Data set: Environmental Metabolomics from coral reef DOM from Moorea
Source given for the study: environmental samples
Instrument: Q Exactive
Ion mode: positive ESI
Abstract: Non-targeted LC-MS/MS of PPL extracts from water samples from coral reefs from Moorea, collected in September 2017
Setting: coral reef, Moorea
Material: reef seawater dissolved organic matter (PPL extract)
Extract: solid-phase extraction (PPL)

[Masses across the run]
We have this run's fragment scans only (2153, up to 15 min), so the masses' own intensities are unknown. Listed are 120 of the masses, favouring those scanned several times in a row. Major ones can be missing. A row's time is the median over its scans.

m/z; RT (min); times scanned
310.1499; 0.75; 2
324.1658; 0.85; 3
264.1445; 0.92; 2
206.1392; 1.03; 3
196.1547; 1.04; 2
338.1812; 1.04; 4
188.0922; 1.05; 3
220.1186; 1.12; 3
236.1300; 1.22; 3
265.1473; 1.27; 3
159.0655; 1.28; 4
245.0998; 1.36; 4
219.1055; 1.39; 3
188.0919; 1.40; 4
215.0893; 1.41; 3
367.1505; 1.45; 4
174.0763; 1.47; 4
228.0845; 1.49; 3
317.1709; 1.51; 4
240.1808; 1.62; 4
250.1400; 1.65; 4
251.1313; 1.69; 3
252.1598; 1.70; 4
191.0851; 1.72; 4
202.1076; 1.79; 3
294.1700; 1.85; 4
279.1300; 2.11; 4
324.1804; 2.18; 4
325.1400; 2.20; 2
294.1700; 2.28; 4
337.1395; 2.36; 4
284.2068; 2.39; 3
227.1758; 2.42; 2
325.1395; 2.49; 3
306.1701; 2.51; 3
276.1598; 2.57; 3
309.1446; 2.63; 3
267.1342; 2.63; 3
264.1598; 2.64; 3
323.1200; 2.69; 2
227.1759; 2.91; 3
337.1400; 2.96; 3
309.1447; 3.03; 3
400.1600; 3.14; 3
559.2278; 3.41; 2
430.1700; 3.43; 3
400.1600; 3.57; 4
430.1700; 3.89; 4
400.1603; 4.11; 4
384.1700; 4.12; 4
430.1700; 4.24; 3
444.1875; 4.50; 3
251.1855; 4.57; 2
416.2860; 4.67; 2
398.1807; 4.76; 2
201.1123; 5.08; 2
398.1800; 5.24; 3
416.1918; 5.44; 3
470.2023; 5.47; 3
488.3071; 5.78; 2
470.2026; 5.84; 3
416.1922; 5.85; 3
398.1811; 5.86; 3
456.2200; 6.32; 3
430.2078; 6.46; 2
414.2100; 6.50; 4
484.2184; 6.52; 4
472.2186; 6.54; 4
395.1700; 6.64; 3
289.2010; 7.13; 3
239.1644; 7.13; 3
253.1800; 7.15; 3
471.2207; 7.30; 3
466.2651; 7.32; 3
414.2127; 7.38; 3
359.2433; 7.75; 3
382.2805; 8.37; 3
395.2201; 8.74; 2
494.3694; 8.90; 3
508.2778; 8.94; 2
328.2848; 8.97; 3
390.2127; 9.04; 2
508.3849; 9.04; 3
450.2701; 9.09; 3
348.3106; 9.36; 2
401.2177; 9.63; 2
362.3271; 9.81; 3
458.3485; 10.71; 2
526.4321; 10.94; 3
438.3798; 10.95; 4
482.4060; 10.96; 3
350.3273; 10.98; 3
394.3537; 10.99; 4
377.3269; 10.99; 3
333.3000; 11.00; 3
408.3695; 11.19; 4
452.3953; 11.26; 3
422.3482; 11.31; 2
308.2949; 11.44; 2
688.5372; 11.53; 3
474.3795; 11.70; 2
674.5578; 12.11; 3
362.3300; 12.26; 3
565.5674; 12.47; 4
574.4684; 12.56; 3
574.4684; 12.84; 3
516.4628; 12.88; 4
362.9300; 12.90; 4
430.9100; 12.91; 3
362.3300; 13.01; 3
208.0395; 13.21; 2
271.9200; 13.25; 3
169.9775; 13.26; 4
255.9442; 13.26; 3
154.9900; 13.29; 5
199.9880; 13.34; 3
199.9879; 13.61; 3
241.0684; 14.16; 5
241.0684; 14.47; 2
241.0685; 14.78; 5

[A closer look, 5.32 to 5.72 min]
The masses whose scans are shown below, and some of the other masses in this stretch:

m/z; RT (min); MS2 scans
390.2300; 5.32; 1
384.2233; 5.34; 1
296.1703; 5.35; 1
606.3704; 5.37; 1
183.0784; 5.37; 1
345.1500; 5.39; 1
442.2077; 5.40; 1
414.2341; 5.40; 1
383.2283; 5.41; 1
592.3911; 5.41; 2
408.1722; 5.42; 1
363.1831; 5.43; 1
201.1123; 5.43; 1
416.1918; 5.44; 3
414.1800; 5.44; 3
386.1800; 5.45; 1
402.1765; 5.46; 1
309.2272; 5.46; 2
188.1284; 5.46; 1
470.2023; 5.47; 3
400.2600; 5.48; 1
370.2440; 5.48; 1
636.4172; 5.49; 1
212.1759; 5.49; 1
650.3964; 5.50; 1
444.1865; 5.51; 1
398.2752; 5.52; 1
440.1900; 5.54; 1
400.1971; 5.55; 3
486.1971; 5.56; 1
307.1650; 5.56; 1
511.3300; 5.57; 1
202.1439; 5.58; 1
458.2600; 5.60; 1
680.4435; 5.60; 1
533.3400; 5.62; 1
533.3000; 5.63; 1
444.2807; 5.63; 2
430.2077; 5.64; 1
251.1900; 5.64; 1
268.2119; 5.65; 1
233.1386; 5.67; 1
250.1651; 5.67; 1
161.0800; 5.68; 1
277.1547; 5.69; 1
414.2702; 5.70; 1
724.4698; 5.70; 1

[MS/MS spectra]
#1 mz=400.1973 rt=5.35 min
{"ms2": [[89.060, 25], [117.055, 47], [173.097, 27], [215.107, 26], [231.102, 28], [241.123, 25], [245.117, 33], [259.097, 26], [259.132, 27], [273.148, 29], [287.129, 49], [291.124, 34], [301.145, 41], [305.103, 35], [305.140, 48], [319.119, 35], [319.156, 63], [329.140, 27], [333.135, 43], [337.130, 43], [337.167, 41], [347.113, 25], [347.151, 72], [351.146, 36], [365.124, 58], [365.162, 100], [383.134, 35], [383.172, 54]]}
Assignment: C19H30NO8+; most likely C19H26O8 as [M+NH4]+. No structure assigned.

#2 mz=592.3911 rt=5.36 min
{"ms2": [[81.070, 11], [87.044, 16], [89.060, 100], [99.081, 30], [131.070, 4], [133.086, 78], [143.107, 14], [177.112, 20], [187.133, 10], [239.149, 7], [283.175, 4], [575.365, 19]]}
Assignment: C26H58NO13+; most likely C26H54O13 as [M+NH4]+. No structure assigned. (p = 0.99). Class: Organooxygen compounds.
Fragment ions:
- 575.365 C26H55O13+ loss of NH3
- 283.175 C12H27O7+
- 239.149 C10H23O6+
- 187.133 C10H19O3+
- 177.112 C8H17O4+
- 143.107 C8H15O2+
- 133.086 C6H13O3+
- 131.070 C6H11O3+
- 99.081 C6H11O+
- 89.060 C4H9O2+
- 87.044 C4H7O2+
- 81.070 C6H9+

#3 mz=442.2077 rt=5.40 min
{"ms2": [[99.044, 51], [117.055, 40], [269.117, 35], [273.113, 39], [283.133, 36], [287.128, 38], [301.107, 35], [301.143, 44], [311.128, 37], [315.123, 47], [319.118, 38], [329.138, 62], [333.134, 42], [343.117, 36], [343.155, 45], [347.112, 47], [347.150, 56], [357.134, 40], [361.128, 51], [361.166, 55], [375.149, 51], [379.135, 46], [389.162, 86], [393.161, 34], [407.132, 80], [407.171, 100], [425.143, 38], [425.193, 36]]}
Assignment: C21H32NO9+; most likely C21H28O9 as [M+NH4]+. No structure assigned. (p = 0.97).
Fragment ions:
- 407.171 C21H27O8+ loss of H2O + NH3
- 361.166 C20H25O6+
- 361.128 C19H21O7+
- 357.134 C20H21O6+
- 347.150 C19H23O6+
- 347.112 C18H19O7+
- 343.155 C20H23O5+
- 343.117 C19H19O6+
- 333.134 C18H21O6+
- 329.138 C19H21O5+
- 315.123 C18H19O5+
- 311.128 C19H19O4+
- 301.143 C18H21O4+
- 283.133 C18H19O3+
- 117.055 C5H9O3+
- 99.044 C5H7O2+

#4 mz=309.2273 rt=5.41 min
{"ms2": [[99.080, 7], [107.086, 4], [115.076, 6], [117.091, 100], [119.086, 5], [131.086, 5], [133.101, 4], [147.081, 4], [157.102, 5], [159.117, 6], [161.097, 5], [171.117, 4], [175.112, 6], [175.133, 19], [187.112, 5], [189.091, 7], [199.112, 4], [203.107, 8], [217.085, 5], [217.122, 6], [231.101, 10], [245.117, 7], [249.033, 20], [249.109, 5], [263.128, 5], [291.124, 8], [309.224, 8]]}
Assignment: [M+H]+ of C15H32O6; a weak lead is PPG (5), CC(O)COC(C)COC(C)COC(C)COC(C)CO or something close to it. (p = 0.56).
Fragment ions:
- 309.224 C15H33O6+ (precursor)
- 175.133 C9H19O3+
- 161.097 C11H13O+
- 159.117 C12H15+
- 157.102 C12H13+
- 147.081 C10H11O+
- 133.101 C10H13+
- 131.086 C10H11+
- 119.086 C9H11+
- 117.091 C6H13O2+
- 115.076 C6H11O2+
- 107.086 C8H11+
- 99.080 C6H11O+

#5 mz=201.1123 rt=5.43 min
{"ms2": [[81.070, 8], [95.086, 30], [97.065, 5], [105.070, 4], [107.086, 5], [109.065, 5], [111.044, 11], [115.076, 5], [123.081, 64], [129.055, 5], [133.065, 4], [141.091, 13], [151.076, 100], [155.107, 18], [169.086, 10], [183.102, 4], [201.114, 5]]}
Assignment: Composition C10H17O4+; not identified further. May be an in-source fragment. (p = 1.00).
Fragment ions:
- 201.114 C10H17O4+ (precursor)
- 183.102 C10H15O3+ loss of H2O
- 169.086 C9H13O3+ loss of CH4O
- 155.107 C9H15O2+ loss of CH2O2
- 151.076 C9H11O2+
- 141.091 C8H13O2+ loss of C2H4O2
- 133.065 C9H9O+
- 129.055 C6H9O3+ loss of C4H8O
- 123.081 C8H11O+ loss of C2H6O3
- 115.076 C6H11O2+ loss of C4H6O2
- 111.044 C6H7O2+ loss of C4H10O2
- 109.065 C7H9O+ loss of C3H8O3
- 107.086 C8H11+ loss of C2H6O4
- 105.070 C8H9+
- 97.065 C6H9O+
- 95.086 C7H11+
- 81.070 C6H9+

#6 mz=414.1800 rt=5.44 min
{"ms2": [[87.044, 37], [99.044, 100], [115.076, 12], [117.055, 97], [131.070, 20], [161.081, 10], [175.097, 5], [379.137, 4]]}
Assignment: Likely metal adduct ion. This scan alone may not settle the call. (p = 0.73)

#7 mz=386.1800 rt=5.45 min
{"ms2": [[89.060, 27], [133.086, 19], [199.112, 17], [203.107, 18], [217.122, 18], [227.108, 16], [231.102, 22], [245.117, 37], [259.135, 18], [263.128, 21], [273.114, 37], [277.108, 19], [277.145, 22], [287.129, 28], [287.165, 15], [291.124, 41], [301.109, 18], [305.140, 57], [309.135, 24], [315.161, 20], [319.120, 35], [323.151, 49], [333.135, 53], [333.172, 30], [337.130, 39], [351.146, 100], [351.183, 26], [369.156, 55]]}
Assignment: C18H28NO8+; most likely C18H24O8 as [M+NH4]+. No structure assigned. (p = 0.97).
Fragment ions:
- 369.156 C18H25O8+ loss of NH3
- 351.146 C18H23O7+ loss of H2O + NH3
- 337.130 C17H21O7+
- 333.135 C18H21O6+ loss of 2 H2O + NH3
- 305.140 C17H21O5+
- 301.109 C17H17O5+
- 291.124 C16H19O5+
- 287.129 C17H19O4+
- 277.145 C16H21O4+
- 277.108 C15H17O5+
- 273.114 C16H17O4+
- 263.128 C15H19O4+
- 245.117 C15H17O3+
- 227.108 C15H15O2+
- 217.122 C14H17O2+
- 203.107 C13H15O2+
- 199.112 C14H15O+
- 133.086 C6H13O3+
- 89.060 C4H9O2+

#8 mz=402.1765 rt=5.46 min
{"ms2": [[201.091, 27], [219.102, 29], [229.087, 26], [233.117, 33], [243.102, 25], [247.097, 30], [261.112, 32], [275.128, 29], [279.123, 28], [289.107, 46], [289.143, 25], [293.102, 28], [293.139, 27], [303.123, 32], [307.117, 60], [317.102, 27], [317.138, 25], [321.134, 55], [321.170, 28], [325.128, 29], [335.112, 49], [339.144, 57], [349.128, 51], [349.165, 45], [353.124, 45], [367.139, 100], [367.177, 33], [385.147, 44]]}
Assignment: C18H28NO9+; most likely C18H24O9 as [M+NH4]+. No structure assigned. (p = 0.99).
Fragment ions:
- 367.139 C18H23O8+ loss of H2O + NH3
- 353.124 C17H21O8+
- 349.128 C18H21O7+ loss of 2 H2O + NH3
- 339.144 C17H23O7+ loss of CH5NO2
- 335.112 C17H19O7+
- 325.128 C16H21O7+ loss of C2H7NO2
- 321.134 C17H21O6+
- 317.102 C17H17O6+
- 307.117 C16H19O6+
- 303.123 C17H19O5+
- 293.139 C16H21O5+
- 293.102 C15H17O6+
- 289.143 C17H21O4+
- 289.107 C16H17O5+
- 279.123 C15H19O5+
- 275.128 C16H19O4+
- 261.112 C15H17O4+
- 243.102 C15H15O3+
- 233.117 C14H17O3+
- 219.102 C13H15O3+
- 201.091 C13H13O2+

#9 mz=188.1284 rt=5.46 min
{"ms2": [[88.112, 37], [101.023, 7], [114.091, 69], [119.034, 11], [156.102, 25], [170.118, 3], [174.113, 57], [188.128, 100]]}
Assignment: C9H18NO3+; most likely C9H17NO3 as [M+H]+. No structure assigned. (p = 0.93).
Possible structures for C9H17NO3 [M+H]+ (probability):
- methyl 3-(3-methylbutylamino)-3-oxopropanoate, COC(=O)CC(=O)NCCC(C)C (0.11)
- something else (0.89)
Fragment ions:
- 188.128 C9H18NO3+ (precursor)
- 174.113 C8H16NO3+ loss of CH2
- 170.118 C9H16NO2+ loss of H2O
- 156.102 C8H14NO2+ loss of CH4O
- 114.091 C6H12NO+ loss of C3H6O2
- 101.023 C4H5O3+ loss of C5H13N
- 88.112 C5H14N+

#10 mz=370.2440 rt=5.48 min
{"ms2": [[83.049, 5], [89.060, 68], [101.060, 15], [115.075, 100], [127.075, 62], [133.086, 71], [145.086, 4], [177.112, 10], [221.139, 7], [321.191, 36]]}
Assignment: C16H36NO8+; most likely C16H32O8 as [M+NH4]+. No structure assigned. (p = 0.99).
Fragment ions:
- 321.191 C15H29O7+
- 221.139 C10H21O5+
- 177.112 C8H17O4+
- 145.086 C7H13O3+
- 133.086 C6H13O3+
- 127.075 C7H11O2+
- 115.075 C6H11O2+
- 101.060 C5H9O2+
- 89.060 C4H9O2+
- 83.049 C5H7O+

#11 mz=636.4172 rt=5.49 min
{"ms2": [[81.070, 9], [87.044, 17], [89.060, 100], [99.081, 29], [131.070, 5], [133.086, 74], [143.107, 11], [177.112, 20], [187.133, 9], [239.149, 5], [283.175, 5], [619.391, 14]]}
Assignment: C28H62NO14+; most likely C28H58O14 as [M+NH4]+. No structure assigned. (p = 0.99).
Fragment ions:
- 619.391 C28H59O14+ loss of NH3
- 283.175 C12H27O7+
- 239.149 C10H23O6+
- 187.133 C10H19O3+
- 177.112 C8H17O4+
- 143.107 C8H15O2+
- 133.086 C6H13O3+
- 131.070 C6H11O3+
- 99.081 C6H11O+
- 89.060 C4H9O2+
- 87.044 C4H7O2+
- 81.070 C6H9+

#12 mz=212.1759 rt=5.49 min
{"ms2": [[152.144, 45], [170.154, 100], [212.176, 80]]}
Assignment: C11H22N3O+; most likely C11H21N3O as [M+H]+. No structure assigned. (p = 0.82).
Fragment ions:
- 212.176 C11H22N3O+ (precursor)
- 170.154 C10H20NO+ loss of CH2N2
- 152.144 C10H18N+ loss of CH4N2O

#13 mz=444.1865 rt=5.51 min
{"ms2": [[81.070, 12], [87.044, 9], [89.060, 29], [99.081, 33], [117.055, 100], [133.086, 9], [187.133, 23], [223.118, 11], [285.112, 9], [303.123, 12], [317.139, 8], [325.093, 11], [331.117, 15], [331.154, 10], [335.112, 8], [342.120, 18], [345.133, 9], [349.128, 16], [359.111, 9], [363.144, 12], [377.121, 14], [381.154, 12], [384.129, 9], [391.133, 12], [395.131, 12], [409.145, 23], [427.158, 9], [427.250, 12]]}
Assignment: C20H30NO10+; most likely C20H26O10 as [M+NH4]+. No structure assigned. (p = 0.97).
Fragment ions:
- 384.129 C17H22NO9+ loss of C3H8O
- 381.154 C19H25O8+ loss of CH5NO2
- 363.144 C19H23O7+
- 349.128 C18H21O7+
- 345.133 C19H21O6+
- 342.120 C15H20NO8+
- 335.112 C17H19O7+
- 331.154 C19H23O5+
- 331.117 C18H19O6+
- 325.093 C15H17O8+
- 317.139 C18H21O5+
- 303.123 C17H19O5+
- 285.112 C17H17O4+
- 223.118 C9H19O6+
- 187.133 C10H19O3+
- 133.086 C6H13O3+
- 117.055 C5H9O3+
- 99.081 C6H11O+
- 89.060 C4H9O2+
- 87.044 C4H7O2+
- 81.070 C6H9+

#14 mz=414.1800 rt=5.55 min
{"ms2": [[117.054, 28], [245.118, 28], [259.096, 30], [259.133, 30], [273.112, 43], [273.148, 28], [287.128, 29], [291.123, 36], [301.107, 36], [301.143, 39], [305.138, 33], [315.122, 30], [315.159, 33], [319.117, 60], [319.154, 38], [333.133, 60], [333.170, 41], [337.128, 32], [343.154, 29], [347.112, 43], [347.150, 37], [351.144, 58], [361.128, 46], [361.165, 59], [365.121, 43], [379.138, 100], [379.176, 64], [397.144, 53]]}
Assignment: Likely metal adduct ion. (p = 0.67)

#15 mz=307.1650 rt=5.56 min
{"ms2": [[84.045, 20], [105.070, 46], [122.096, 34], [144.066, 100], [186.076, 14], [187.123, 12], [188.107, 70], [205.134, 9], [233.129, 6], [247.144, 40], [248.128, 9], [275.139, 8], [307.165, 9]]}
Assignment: C16H23N2O4+; most likely C16H22N2O4 as [M+H]+. No structure assigned. (p = 0.96). Class: Carboxylic acids and derivatives.
Possible structures for C16H22N2O4 [M+H]+ (probability):
- COC(=O)C(CCC(=O)NCCc1ccccc1)NC(C)=O (in silico) (0.21)
- something else (0.79)
Fragment ions:
- 307.165 C16H23N2O4+ (precursor)
- 275.139 C15H19N2O3+ loss of CH4O
- 248.128 C14H18NO3+ loss of C2H5NO
- 247.144 C14H19N2O2+ loss of C2H4O2
- 233.129 C13H17N2O2+ loss of C3H6O2
- 205.134 C12H17N2O+
- 188.107 C12H14NO+
- 187.123 C12H15N2+
- 186.076 C8H12NO4+
- 144.066 C6H10NO3+
- 122.096 C8H12N+
- 105.070 C8H9+
- 84.045 C4H6NO+

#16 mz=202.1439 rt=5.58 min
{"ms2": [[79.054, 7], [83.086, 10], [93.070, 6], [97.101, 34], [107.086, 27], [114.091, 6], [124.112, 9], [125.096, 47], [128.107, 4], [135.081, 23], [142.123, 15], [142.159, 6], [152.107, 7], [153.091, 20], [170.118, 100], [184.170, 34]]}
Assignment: C10H20NO3+; most likely C10H19NO3 as [M+H]+. No structure assigned. (p = 0.98). Class: Fatty Acyls.
Possible structures for C10H19NO3 [M+H]+ (probability):
- methyl 9-amino-9-oxononanoate, COC(=O)CCCCCCCC(N)=O (0.42)
- 10-amino-10-oxodecanoic acid, NC(=O)CCCCCCCCC(=O)O (0.03)
- 8-amino-3,6-dimethyl-8-oxooctanoic acid, CC(CCC(C)CC(=O)O)CC(N)=O (0.03)
- something else (0.52)
Fragment ions:
- 170.118 C9H16NO2+ loss of CH4O
- 153.091 C9H13O2+
- 152.107 C9H14NO+
- 142.123 C8H16NO+ loss of C2H4O2
- 135.081 C9H11O+
- 128.107 C7H14NO+ loss of C3H6O2
- 125.096 C8H13O+ loss of C2H7NO2
- 124.112 C8H14N+ loss of C2H6O3
- 114.091 C6H12NO+ loss of C4H8O2
- 107.086 C8H11+
- 97.101 C7H13+
- 93.070 C7H9+
- 83.086 C6H11+
- 79.054 C6H7+

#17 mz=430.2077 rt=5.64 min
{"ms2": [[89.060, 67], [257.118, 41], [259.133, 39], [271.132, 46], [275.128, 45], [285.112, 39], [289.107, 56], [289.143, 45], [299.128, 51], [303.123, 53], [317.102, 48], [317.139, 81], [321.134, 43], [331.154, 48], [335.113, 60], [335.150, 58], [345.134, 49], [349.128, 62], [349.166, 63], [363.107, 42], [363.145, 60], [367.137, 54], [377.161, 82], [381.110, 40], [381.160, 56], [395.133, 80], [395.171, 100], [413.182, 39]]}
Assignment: C20H32NO9+; most likely C20H28O9 as [M+NH4]+. No structure assigned. (p = 0.96).
Fragment ions:
- 413.182 C20H29O9+ loss of NH3
- 395.171 C20H27O8+ loss of H2O + NH3
- 377.161 C20H25O7+ loss of 2 H2O + NH3
- 363.145 C19H23O7+
- 349.166 C19H25O6+
- 349.128 C18H21O7+
- 345.134 C19H21O6+
- 335.150 C18H23O6+
- 335.113 C17H19O7+
- 331.154 C19H23O5+
- 321.134 C17H21O6+
- 317.139 C18H21O5+
- 317.102 C17H17O6+
- 303.123 C17H19O5+
- 299.128 C18H19O4+
- 289.143 C17H21O4+
- 285.112 C17H17O4+
- 271.132 C17H19O3+
- 89.060 C4H9O2+

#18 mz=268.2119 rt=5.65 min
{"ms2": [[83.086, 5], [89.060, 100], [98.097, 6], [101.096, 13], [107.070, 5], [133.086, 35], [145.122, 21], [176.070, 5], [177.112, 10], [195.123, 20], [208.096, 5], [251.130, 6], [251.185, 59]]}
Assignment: Tetraethyleneglycol monobutyl ether, CCCCOCCOCCOCCOCCO; C12H26O5, [M+NH4]+. No standard was run. (p = 0.90). Class: Organooxygen compounds.
Possible structures for C12H26O5 [M+NH4]+ (probability):
- Tetraethyleneglycol monobutyl ether, CCCCOCCOCCOCCOCCO (0.90)
- something else (0.10)
Fragment ions:
- 251.185 C12H27O5+ loss of NH3
- 195.123 C8H19O5+ loss of C4H11N
- 145.122 C8H17O2+
- 133.086 C6H13O3+
- 107.070 C4H11O3+
- 101.096 C6H13O+
- 89.060 C4H9O2+
- 83.086 C6H11+

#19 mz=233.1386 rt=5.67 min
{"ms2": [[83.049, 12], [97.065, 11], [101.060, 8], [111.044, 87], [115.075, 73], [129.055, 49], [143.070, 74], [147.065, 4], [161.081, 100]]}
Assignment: C11H21O5+; most likely C11H20O5 as [M+H]+. No structure assigned. (p = 1.00).
Possible structures for C11H20O5 [M+H]+ (probability):
- 6-O-(4-hydroxybutyl) 1-O-methyl hexanedioate, COC(=O)CCCCC(=O)OCCCCO (0.24)
- 7-(4-hydroxybutoxy)-7-oxoheptanoic acid, O=C(O)CCCCCC(=O)OCCCCO (0.16)
- neopentyl glycol adipate, CC(C)(CO)COC(=O)CCCCC(=O)O (0.03)
- something else (0.57)
Fragment ions:
- 161.081 C7H13O4+ loss of C4H8O
- 147.065 C6H11O4+ loss of C5H10O
- 143.070 C7H11O3+ loss of C4H10O2
- 129.055 C6H9O3+
- 115.075 C6H11O2+
- 111.044 C6H7O2+
- 101.060 C5H9O2+
- 97.065 C6H9O+
- 83.049 C5H7O+

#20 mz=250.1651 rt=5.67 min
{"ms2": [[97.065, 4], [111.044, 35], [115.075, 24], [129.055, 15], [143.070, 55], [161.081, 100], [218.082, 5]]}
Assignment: Elutes with scan 19, and together they fit one molecule, C11H20O5, as [M+H]+ there and [M+NH4]+ here. That would make the ion C11H24NO5+.
Possible structures for C11H20O5 [M+NH4]+ (probability):
- 7-(4-hydroxybutoxy)-7-oxoheptanoic acid, O=C(O)CCCCCC(=O)OCCCCO (0.11)
- 6-O-(4-hydroxybutyl) 1-O-methyl hexanedioate, COC(=O)CCCCC(=O)OCCCCO (0.08)
- something else (0.81)
Fragment ions:
- 161.081 C7H13O4+ loss of C4H11NO
- 129.055 C6H9O3+
- 115.075 C6H11O2+
- 111.044 C6H7O2+
- 97.065 C6H9O+

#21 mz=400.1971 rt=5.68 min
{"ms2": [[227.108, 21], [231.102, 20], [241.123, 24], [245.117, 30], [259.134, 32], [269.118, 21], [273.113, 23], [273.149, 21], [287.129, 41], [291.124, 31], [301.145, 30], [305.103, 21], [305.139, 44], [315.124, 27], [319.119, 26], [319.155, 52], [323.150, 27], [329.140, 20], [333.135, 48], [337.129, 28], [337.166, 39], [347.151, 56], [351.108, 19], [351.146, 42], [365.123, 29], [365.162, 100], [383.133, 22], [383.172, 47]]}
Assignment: C19H30NO8+; most likely C19H26O8 as [M+NH4]+. No structure assigned. (p = 0.94).
Fragment ions:
- 383.172 C19H27O8+ loss of NH3
- 351.146 C18H23O7+
- 347.151 C19H23O6+ loss of 2 H2O + NH3
- 337.166 C18H25O6+ loss of CH5NO2
- 337.129 C17H21O7+
- 333.135 C18H21O6+
- 329.140 C19H21O5+
- 323.150 C17H23O6+ loss of C2H7NO2
- 319.155 C18H23O5+
- 319.119 C17H19O6+
- 315.124 C18H19O5+
- 305.139 C17H21O5+
- 305.103 C16H17O6+
- 301.145 C18H21O4+
- 291.124 C16H19O5+
- 287.129 C17H19O4+
- 273.149 C17H21O3+
- 273.113 C16H17O4+
- 269.118 C17H17O3+
- 259.134 C16H19O3+
- 241.123 C16H17O2+

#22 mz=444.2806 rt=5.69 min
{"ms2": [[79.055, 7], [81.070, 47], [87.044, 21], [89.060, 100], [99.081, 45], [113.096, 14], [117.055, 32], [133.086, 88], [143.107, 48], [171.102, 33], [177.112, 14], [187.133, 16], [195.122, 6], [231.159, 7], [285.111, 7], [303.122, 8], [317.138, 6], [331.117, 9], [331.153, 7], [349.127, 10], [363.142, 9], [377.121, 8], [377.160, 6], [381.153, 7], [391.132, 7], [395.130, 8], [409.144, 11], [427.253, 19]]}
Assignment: C19H42NO10+; most likely C19H38O10 as [M+NH4]+. No structure assigned. (p = 0.97).
Fragment ions:
- 427.253 C19H39O10+ loss of NH3
- 231.159 C12H23O4+
- 195.122 C8H19O5+
- 187.133 C10H19O3+
- 177.112 C8H17O4+
- 171.102 C9H15O3+
- 143.107 C8H15O2+
- 133.086 C6H13O3+
- 117.055 C5H9O3+
- 113.096 C7H13O+
- 99.081 C6H11O+
- 89.060 C4H9O2+
- 87.044 C4H7O2+
- 81.070 C6H9+
- 79.055 C6H7+

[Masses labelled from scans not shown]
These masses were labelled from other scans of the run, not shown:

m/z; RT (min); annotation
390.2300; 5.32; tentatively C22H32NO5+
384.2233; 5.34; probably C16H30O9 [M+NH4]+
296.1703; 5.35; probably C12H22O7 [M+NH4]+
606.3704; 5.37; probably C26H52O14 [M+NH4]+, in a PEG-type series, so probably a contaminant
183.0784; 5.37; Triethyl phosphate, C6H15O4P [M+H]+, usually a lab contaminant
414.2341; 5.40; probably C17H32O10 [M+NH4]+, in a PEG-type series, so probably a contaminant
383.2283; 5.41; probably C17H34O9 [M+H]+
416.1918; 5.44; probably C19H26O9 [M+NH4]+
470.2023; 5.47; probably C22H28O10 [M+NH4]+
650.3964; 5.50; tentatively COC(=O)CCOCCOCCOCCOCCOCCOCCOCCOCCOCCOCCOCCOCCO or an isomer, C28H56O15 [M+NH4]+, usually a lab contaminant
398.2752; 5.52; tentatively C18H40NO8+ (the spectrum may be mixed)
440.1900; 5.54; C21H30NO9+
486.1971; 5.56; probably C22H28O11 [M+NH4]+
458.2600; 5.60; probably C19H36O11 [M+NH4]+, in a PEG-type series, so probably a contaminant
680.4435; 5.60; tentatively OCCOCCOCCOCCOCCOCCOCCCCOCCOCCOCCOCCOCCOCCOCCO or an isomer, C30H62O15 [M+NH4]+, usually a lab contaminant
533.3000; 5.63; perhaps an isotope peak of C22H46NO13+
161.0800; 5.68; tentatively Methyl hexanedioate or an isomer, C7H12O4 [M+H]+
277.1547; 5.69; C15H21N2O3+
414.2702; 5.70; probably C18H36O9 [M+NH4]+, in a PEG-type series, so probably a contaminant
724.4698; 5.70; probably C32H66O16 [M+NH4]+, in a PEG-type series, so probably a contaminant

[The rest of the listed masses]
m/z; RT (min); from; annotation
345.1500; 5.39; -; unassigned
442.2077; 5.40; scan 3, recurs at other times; probably C21H28O9 [M+NH4]+ (perhaps background, or a peak's tail)
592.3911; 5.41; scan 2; probably C26H54O13 [M+NH4]+, in a PEG-type series, so probably a contaminant
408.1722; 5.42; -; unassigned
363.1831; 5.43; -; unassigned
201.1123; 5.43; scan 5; C10H17O4+
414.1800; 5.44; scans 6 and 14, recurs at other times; probably a metal adduct ion (perhaps background, or a peak's tail)
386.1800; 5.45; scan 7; probably C18H24O8 [M+NH4]+
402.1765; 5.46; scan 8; probably C18H24O9 [M+NH4]+
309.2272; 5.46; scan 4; tentatively PPG (5) or an isomer, C15H32O6 [M+H]+, usually a lab contaminant
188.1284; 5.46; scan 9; probably C9H17NO3 [M+H]+
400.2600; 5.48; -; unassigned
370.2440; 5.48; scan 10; probably C16H32O8 [M+NH4]+, in a PEG-type series, so probably a contaminant
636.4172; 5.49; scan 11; probably C28H58O14 [M+NH4]+, in a PEG-type series, so probably a contaminant
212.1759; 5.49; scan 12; probably C11H21N3O [M+H]+
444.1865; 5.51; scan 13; probably C20H26O10 [M+NH4]+
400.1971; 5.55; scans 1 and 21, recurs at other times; probably C19H26O8 [M+NH4]+ (perhaps background, or a peak's tail)
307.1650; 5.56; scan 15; probably C16H22N2O4 [M+H]+
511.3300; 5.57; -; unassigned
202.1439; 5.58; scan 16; probably C10H19NO3 [M+H]+
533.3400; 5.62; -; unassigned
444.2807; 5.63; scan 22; probably C19H38O10 [M+NH4]+, in a PEG-type series, so probably a contaminant
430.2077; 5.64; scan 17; probably C20H28O9 [M+NH4]+
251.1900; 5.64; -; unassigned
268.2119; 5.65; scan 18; Tetraethyleneglycol monobutyl ether, C12H26O5 [M+NH4]+, usually a lab contaminant
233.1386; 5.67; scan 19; probably C11H20O5 [M+H]+
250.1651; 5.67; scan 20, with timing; probably [M+NH4]+ of the molecule that gives 233.1386 (C11H20O5)

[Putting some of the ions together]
- At 5.67 min, 2 masses probably come from one molecule, C11H20O5: 233.1386 [M+H]+ and 250.1651 [M+NH4]+.